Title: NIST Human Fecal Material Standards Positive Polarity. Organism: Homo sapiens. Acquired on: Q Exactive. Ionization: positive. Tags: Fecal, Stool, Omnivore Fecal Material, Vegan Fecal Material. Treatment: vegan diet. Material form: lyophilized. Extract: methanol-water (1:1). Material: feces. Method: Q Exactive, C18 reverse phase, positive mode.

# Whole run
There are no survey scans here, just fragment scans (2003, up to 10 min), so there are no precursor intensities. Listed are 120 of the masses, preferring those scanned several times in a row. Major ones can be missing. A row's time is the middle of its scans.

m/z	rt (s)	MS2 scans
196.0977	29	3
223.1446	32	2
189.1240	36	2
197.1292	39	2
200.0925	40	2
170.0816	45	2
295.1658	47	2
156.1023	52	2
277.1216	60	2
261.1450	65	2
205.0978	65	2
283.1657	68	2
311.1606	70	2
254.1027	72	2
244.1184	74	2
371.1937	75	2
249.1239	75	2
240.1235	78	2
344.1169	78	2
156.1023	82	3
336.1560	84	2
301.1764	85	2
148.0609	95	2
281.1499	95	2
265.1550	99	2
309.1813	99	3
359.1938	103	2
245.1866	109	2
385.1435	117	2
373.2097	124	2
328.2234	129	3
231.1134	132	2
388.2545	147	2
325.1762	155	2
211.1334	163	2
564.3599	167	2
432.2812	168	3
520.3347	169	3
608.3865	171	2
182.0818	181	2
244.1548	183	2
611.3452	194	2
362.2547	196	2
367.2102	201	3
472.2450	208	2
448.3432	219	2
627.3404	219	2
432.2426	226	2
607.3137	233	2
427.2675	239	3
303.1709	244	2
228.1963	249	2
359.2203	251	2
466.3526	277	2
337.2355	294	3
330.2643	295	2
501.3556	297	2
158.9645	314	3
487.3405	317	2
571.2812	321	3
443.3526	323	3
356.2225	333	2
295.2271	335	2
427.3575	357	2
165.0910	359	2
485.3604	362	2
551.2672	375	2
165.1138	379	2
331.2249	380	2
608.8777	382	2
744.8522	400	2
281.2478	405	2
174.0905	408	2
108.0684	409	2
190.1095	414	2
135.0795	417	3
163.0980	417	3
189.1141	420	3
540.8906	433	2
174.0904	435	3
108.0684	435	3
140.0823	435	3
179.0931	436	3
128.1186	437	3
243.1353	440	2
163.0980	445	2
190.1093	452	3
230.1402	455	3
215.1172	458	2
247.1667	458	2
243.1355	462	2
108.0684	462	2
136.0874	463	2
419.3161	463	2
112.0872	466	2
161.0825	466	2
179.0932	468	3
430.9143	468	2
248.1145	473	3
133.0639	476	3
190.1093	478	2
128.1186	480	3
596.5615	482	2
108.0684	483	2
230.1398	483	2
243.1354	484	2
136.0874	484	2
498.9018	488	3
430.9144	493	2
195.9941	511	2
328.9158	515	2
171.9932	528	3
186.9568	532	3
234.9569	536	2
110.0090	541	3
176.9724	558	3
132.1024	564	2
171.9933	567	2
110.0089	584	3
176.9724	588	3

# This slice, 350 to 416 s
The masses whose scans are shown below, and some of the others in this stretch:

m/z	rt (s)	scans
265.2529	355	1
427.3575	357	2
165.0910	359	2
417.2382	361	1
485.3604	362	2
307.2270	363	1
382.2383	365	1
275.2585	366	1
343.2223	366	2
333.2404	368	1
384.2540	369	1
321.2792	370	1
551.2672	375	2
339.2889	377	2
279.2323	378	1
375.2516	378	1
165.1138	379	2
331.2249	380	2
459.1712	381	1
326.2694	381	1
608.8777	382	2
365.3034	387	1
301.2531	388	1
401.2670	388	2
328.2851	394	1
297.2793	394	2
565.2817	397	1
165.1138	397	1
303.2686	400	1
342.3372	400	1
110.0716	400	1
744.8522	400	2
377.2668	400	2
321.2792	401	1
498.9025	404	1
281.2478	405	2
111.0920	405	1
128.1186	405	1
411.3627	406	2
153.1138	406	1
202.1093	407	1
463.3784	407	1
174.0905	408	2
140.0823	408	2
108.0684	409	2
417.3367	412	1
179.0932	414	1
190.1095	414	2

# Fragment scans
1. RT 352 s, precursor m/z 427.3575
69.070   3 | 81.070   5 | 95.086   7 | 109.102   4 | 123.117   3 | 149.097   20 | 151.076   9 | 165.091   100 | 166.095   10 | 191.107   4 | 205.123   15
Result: The ion is C29H47O2+.
Assigned peaks:
- 205.123 C13H17O2+
- 165.091 C10H13O2+
- 151.076 C9H11O2+
- 149.097 C10H13O+
- 95.086 C7H11+
- 81.070 C6H9+
Chance of each structure for C29H46O2 [M+H]+:
- CC(C)=CCCC(C)=CCCC(C)CCCC1(C)CCc2c(C)c(O)c(C)c(C)c2O1 (0.46)
- CC(C)=CCCC(C)=CCCC(C)=CCCC(C)CCc1c(C)c(O)c(C)c(C)c1O (0.06)
- none of these (0.48)

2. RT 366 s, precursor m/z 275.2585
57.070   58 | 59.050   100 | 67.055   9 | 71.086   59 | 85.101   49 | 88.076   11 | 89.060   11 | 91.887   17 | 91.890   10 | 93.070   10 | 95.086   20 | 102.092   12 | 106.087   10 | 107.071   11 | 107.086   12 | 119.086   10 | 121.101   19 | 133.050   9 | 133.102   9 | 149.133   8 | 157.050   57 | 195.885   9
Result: [M+H]+ of C16H34O3; probably 6-(6-hydroxy-5,5-dimethylhexoxy)-2,2-dimethylhexan-1-ol, CC(C)(CO)CCCCOCCCCC(C)(C)CO or a near isomer.
Assigned peaks:
- 149.133 C11H17+
- 121.101 C9H13+
- 107.086 C8H11+
- 107.071 C4H11O3+
- 95.086 C7H11+
- 93.070 C7H9+
- 85.101 C6H13+
- 71.086 C5H11+
- 67.055 C5H7+
- 59.050 C3H7O+
- 57.070 C4H9+
Chance of each structure for C16H34O3 [M+H]+:
- 6-(6-hydroxy-5,5-dimethylhexoxy)-2,2-dimethylhexan-1-ol, CC(C)(CO)CCCCOCCCCC(C)(C)CO (0.45)
- none of these (0.55)

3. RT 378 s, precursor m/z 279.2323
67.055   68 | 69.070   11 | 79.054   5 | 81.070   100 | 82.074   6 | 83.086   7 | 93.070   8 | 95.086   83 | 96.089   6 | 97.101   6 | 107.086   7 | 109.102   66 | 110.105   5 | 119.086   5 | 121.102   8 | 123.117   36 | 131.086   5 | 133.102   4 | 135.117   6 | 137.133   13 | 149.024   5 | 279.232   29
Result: The ion is C18H31O2+. Likely class: Fatty Acyls.
Assigned peaks:
- 279.232 precursor
- 137.133 C10H17+
- 135.117 C10H15+
- 133.102 C10H13+
- 131.086 C10H11+
- 123.117 C9H15+
- 121.102 C9H13+
- 119.086 C9H11+
- 109.102 C8H13+
- 107.086 C8H11+
- 97.101 C7H13+
- 95.086 C7H11+
- 93.070 C7H9+
- 83.086 C6H11+
- 81.070 C6H9+
- 79.054 C6H7+
- 69.070 C5H9+
- 67.055 C5H7+

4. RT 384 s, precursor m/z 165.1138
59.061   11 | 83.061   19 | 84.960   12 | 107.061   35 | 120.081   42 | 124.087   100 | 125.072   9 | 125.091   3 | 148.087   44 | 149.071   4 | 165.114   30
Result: The ion is C8H13N4+.
Assigned peaks:
- 165.114 precursor
- 148.087 C8H10N3+
- 124.087 C6H10N3+
- 107.061 C6H7N2+
- 83.061 C4H7N2+
- 59.061 C2H7N2+

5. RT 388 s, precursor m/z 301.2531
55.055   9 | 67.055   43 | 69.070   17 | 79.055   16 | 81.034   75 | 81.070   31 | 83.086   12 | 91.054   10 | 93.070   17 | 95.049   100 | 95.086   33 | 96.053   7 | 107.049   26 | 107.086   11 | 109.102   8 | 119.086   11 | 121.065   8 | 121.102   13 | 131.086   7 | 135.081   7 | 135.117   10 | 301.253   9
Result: The ion is C21H33O+.
Assigned peaks:
- 301.253 precursor
- 135.117 C10H15+
- 135.081 C9H11O+
- 131.086 C10H11+
- 121.102 C9H13+
- 121.065 C8H9O+
- 119.086 C9H11+
- 109.102 C8H13+
- 107.086 C8H11+
- 107.049 C7H7O+
- 95.086 C7H11+
- 95.049 C6H7O+
- 93.070 C7H9+
- 91.054 C7H7+
- 83.086 C6H11+
- 81.070 C6H9+
- 81.034 C5H5O+
- 79.055 C6H7+
- 69.070 C5H9+
- 67.055 C5H7+
- 55.055 C4H7+
Chance of each structure:
- 2-[(1E,8Z,11Z)-heptadeca-1,8,11-trienyl]furan, CCCCCC=CCC=CCCCCCC=Cc1ccco1 as [M+H]+ (0.44)
- 1,4-Epoxy-16-hydroxyheneicos-1,3,12,14-tetraene, CCCCCC(O)C=CC=CCCCCCCCc1ccco1 as [M+H-H2O]+ (0.09)
- none of these (0.47)

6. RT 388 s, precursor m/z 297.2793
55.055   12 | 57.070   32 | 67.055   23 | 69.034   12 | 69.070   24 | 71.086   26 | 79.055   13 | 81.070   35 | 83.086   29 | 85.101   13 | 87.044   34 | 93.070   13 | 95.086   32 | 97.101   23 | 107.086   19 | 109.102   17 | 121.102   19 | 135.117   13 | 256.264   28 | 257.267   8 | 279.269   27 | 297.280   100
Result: The ion is C19H37O2+.
Assigned peaks:
- 297.280 precursor
- 279.269 C19H35O+
- 135.117 C10H15+
- 121.102 C9H13+
- 109.102 C8H13+
- 107.086 C8H11+
- 97.101 C7H13+
- 95.086 C7H11+
- 93.070 C7H9+
- 87.044 C4H7O2+
- 85.101 C6H13+
- 83.086 C6H11+
- 81.070 C6H9+
- 79.055 C6H7+
- 71.086 C5H11+
- 69.070 C5H9+
- 69.034 C4H5O+
- 67.055 C5H7+
- 57.070 C4H9+
- 55.055 C4H7+

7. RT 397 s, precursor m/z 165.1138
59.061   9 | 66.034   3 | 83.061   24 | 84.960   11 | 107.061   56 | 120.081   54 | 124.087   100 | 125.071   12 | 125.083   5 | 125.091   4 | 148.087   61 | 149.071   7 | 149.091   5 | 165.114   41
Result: The ion is C8H13N4+.
Assigned peaks:
- 165.114 precursor
- 148.087 C8H10N3+
- 125.083 C5H9N4+
- 124.087 C6H10N3+
- 107.061 C6H7N2+
- 83.061 C4H7N2+
- 59.061 C2H7N2+

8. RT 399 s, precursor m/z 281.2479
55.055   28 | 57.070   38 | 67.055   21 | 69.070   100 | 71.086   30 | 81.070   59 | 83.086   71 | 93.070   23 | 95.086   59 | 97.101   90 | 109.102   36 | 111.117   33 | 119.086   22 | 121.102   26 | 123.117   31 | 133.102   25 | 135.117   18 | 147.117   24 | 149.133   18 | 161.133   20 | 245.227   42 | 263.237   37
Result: The ion is C18H33O2+. Likely class: Fatty Acyls.
Assigned peaks:
- 263.237 C18H31O+
- 245.227 C18H29+
- 149.133 C11H17+
- 147.117 C11H15+
- 135.117 C10H15+
- 133.102 C10H13+
- 123.117 C9H15+
- 121.102 C9H13+
- 119.086 C9H11+
- 111.117 C8H15+
- 109.102 C8H13+
- 97.101 C7H13+
- 95.086 C7H11+
- 93.070 C7H9+
- 83.086 C6H11+
- 81.070 C6H9+
- 71.086 C5H11+
- 69.070 C5H9+
- 67.055 C5H7+
- 57.070 C4H9+
- 55.055 C4H7+

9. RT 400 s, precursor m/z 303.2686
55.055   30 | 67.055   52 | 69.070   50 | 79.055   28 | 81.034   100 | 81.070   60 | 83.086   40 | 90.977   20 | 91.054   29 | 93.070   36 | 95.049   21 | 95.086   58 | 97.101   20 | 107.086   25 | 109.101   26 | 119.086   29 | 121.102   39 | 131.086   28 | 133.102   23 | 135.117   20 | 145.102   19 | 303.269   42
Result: The ion is C21H35O+.
Assigned peaks:
- 303.269 precursor
- 145.102 C11H13+
- 135.117 C10H15+
- 133.102 C10H13+
- 131.086 C10H11+
- 121.102 C9H13+
- 119.086 C9H11+
- 109.101 C8H13+
- 107.086 C8H11+
- 97.101 C7H13+
- 95.086 C7H11+
- 95.049 C6H7O+
- 93.070 C7H9+
- 91.054 C7H7+
- 83.086 C6H11+
- 81.070 C6H9+
- 81.034 C5H5O+
- 79.055 C6H7+
- 69.070 C5H9+
- 67.055 C5H7+
- 55.055 C4H7+

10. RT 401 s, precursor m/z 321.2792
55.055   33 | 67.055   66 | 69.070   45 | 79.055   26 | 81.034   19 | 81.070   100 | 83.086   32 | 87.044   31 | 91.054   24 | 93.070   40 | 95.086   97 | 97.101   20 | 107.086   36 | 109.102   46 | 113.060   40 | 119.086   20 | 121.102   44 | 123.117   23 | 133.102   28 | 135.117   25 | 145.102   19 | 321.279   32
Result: The ion is C21H37O2+.
Assigned peaks:
- 321.279 precursor
- 145.102 C11H13+
- 135.117 C10H15+
- 133.102 C10H13+
- 123.117 C9H15+
- 121.102 C9H13+
- 119.086 C9H11+
- 113.060 C6H9O2+
- 109.102 C8H13+
- 107.086 C8H11+
- 97.101 C7H13+
- 95.086 C7H11+
- 93.070 C7H9+
- 91.054 C7H7+
- 87.044 C4H7O2+
- 83.086 C6H11+
- 81.070 C6H9+
- 81.034 C5H5O+
- 79.055 C6H7+
- 69.070 C5H9+
- 67.055 C5H7+
- 55.055 C4H7+

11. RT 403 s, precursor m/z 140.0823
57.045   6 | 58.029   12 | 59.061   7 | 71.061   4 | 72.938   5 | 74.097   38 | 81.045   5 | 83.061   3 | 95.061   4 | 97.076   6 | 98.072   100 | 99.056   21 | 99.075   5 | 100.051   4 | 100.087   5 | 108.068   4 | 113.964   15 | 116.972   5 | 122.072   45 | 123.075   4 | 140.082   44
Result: Likely formula C6H9N3O ([M+H]+, ion C6H10N3O+).
Assigned peaks:
- 140.082 precursor
- 122.072 C6H8N3+
- 100.051 C3H6N3O+
- 99.056 C4H7N2O+
- 98.072 C4H8N3+
- 97.076 C5H9N2+
- 95.061 C5H7N2+
- 81.045 C4H5N2+
- 71.061 C3H7N2+
- 59.061 C2H7N2+
- 58.029 C2H4NO+
- 57.045 C2H5N2+

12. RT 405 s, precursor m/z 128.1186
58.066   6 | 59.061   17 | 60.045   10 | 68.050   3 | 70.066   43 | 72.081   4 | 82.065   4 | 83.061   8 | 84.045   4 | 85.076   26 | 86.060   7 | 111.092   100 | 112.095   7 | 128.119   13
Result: The ion is C6H14N3+.
Assigned peaks:
- 128.119 precursor
- 111.092 C6H11N2+
- 85.076 C4H9N2+
- 83.061 C4H7N2+
- 70.066 C4H8N+
- 59.061 C2H7N2+
- 58.066 C3H8N+
Chance of each structure for C6H13N3 [M+H]+:
- 2-(2-methyl-4,5-dihydroimidazol-1-yl)ethanamine, CC1=NCCN1CCN (0.10)
- none of these (0.90)

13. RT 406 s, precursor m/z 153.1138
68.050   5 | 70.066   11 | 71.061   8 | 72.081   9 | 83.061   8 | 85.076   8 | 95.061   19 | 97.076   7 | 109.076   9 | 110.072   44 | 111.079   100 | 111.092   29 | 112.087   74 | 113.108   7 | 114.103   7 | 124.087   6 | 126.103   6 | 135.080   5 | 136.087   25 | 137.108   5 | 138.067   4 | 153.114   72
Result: The ion is C7H13N4+.
Assigned peaks:
- 153.114 precursor
- 136.087 C7H10N3+
- 126.103 C6H12N3+
- 124.087 C6H10N3+
- 114.103 C5H12N3+
- 113.108 C6H13N2+
- 112.087 C5H10N3+
- 111.092 C6H11N2+
- 110.072 C5H8N3+
- 109.076 C6H9N2+
- 97.076 C5H9N2+
- 95.061 C5H7N2+
- 85.076 C4H9N2+
- 83.061 C4H7N2+
- 72.081 C4H10N+
- 71.061 C3H7N2+
- 70.066 C4H8N+
- 68.050 C4H6N+

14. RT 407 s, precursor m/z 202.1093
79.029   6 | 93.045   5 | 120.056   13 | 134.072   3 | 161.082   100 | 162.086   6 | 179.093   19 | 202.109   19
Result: The ion is C10H12N5+.
Assigned peaks:
- 202.109 precursor
- 161.082 C8H9N4+
- 120.056 C6H6N3+
- 93.045 C5H5N2+
- 79.029 C4H3N2+

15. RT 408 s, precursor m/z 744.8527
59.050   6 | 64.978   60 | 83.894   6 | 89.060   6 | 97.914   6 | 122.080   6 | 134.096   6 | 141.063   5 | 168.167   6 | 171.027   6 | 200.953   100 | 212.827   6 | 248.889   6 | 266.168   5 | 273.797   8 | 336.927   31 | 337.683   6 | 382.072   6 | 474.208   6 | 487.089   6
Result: Low-mass fragments fit 89.060 C4H9O2+, 59.050 C3H7O+.

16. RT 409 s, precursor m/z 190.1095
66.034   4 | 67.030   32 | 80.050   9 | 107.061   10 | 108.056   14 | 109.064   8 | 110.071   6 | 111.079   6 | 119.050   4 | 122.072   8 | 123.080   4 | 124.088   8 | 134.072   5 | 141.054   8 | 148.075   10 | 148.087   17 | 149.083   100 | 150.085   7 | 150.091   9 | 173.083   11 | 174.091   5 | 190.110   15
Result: The ion is C9H12N5+.
Assigned peaks:
- 190.110 precursor
- 173.083 C9H9N4+
- 149.083 C7H9N4+
- 148.087 C8H10N3+
- 148.075 C7H8N4+•
- 134.072 C7H8N3+
- 124.088 C6H10N3+
- 122.072 C6H8N3+
- 110.071 C5H8N3+
- 108.056 C5H6N3+
- 107.061 C6H7N2+
- 80.050 C5H6N+
- 67.030 C3H3N2+
- 66.034 C4H4N+

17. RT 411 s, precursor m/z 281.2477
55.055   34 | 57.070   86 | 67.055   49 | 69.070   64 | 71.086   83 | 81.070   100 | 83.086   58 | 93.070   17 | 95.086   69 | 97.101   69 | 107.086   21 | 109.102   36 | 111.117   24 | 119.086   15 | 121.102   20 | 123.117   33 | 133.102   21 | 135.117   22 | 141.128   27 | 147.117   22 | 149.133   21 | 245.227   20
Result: The ion is C18H33O2+. Likely class: Fatty Acyls.
Assigned peaks:
- 245.227 C18H29+
- 149.133 C11H17+
- 147.117 C11H15+
- 141.128 C9H17O+
- 135.117 C10H15+
- 133.102 C10H13+
- 123.117 C9H15+
- 121.102 C9H13+
- 119.086 C9H11+
- 111.117 C8H15+
- 109.102 C8H13+
- 107.086 C8H11+
- 97.101 C7H13+
- 95.086 C7H11+
- 93.070 C7H9+
- 83.086 C6H11+
- 81.070 C6H9+
- 71.086 C5H11+
- 69.070 C5H9+
- 67.055 C5H7+
- 57.070 C4H9+
- 55.055 C4H7+

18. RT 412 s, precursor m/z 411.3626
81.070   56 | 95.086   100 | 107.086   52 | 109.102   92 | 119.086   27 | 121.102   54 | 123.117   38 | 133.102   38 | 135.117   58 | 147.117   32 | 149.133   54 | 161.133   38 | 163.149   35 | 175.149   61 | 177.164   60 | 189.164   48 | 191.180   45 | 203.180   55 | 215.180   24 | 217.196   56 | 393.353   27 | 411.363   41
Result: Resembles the [M+H-H2O]+ spectrum of Beta-Boswellic acid (CC1CCC2(C)CCC3(C)C(=CCC4C5(C)CCC(O)C(C)(C(=O)O)C5CCC43C)C2C1C, m/z 439.3571); the precursor differs by -CO. Ion formula C29H47O+. Treat the relationship as a lead only.
Assigned peaks:
- 411.363 precursor
- 217.196 C16H25+
- 215.180 C16H23+
- 203.180 C15H23+
- 191.180 C14H23+
- 189.164 C14H21+
- 177.164 C13H21+
- 175.149 C13H19+
- 163.149 C12H19+
- 161.133 C12H17+
- 149.133 C11H17+
- 147.117 C11H15+
- 135.117 C10H15+
- 133.102 C10H13+
- 123.117 C9H15+
- 121.102 C9H13+
- 119.086 C9H11+
- 109.102 C8H13+
- 107.086 C8H11+
- 95.086 C7H11+
- 81.070 C6H9+

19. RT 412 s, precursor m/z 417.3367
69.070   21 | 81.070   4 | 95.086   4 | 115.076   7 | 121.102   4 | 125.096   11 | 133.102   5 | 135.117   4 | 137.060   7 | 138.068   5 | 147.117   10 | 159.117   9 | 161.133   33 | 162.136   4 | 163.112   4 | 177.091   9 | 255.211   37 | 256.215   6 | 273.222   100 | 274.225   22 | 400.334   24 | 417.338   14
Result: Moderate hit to Tigogenin, CC1CCC2(OC1)OC1CC3C4CCC5CC(O)CCC5(C)C4CCC3(C)C1C2C; C27H44O3 as [M+H]+. The formula is firmer than the structure.
Assigned peaks:
- 417.338 precursor
- 273.222 C19H29O+
- 255.211 C19H27+
- 161.133 C12H17+
- 159.117 C12H15+
- 147.117 C11H15+
- 135.117 C10H15+
- 133.102 C10H13+
- 125.096 C8H13O+
- 121.102 C9H13+
- 115.076 C6H11O2+
- 95.086 C7H11+
- 81.070 C6H9+
- 69.070 C5H9+

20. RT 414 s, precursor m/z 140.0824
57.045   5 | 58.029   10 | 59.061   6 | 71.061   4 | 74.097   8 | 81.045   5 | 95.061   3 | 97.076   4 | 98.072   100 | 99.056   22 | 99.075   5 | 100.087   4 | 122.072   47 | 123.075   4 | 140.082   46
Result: Likely formula C6H9N3O ([M+H]+, ion C6H10N3O+).
Assigned peaks:
- 140.082 precursor
- 122.072 C6H8N3+
- 99.056 C4H7N2O+
- 98.072 C4H8N3+
- 97.076 C5H9N2+
- 81.045 C4H5N2+
- 71.061 C3H7N2+
- 59.061 C2H7N2+
- 58.029 C2H4NO+
- 57.045 C2H5N2+

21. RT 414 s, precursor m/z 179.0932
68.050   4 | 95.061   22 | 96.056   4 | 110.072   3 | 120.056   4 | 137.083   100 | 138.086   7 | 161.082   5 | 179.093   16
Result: The ion is C8H11N4O+.
Assigned peaks:
- 179.093 precursor
- 161.082 C8H9N4+
- 137.083 C6H9N4+
- 120.056 C6H6N3+
- 96.056 C4H6N3+
- 95.061 C5H7N2+
- 68.050 C4H6N+

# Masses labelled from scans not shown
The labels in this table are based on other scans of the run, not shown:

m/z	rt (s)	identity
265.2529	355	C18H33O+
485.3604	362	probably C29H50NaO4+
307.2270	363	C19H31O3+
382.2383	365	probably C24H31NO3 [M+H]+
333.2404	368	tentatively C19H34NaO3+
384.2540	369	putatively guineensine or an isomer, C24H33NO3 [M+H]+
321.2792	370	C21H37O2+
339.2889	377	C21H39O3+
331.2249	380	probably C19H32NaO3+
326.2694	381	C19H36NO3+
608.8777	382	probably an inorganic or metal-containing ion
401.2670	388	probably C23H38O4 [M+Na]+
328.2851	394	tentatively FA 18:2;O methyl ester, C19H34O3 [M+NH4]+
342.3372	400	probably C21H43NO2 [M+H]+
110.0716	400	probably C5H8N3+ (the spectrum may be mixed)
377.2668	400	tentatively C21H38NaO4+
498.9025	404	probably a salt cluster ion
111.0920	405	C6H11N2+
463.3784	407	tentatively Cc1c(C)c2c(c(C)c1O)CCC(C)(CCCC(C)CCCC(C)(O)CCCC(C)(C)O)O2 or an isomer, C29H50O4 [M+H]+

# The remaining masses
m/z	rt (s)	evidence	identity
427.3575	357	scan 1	C29H47O2+
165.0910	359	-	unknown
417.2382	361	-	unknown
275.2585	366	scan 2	likely 6-(6-hydroxy-5,5-dimethylhexoxy)-2,2-dimethylhexan-1-ol or an isomer, C16H34O3 [M+H]+, usually a lab contaminant
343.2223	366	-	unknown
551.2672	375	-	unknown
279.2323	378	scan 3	C18H31O2+
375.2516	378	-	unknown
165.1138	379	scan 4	C8H13N4+
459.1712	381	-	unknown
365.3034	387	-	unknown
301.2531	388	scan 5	C21H33O+
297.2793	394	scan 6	C19H37O2+
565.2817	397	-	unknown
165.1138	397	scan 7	C8H13N4+
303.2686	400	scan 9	C21H35O+
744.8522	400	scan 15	unknown
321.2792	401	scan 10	C21H37O2+
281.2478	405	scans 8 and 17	C18H33O2+
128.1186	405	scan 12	C6H14N3+
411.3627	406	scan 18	C29H47O+
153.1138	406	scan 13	C7H13N4+
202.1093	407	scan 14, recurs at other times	C10H12N5+ (perhaps background, or a peak's tail)
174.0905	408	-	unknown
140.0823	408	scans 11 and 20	probably C6H9N3O [M+H]+
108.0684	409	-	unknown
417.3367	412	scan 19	tentatively Tigogenin or an isomer, C27H44O3 [M+H]+
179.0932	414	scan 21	C8H11N4O+
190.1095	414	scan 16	C9H12N5+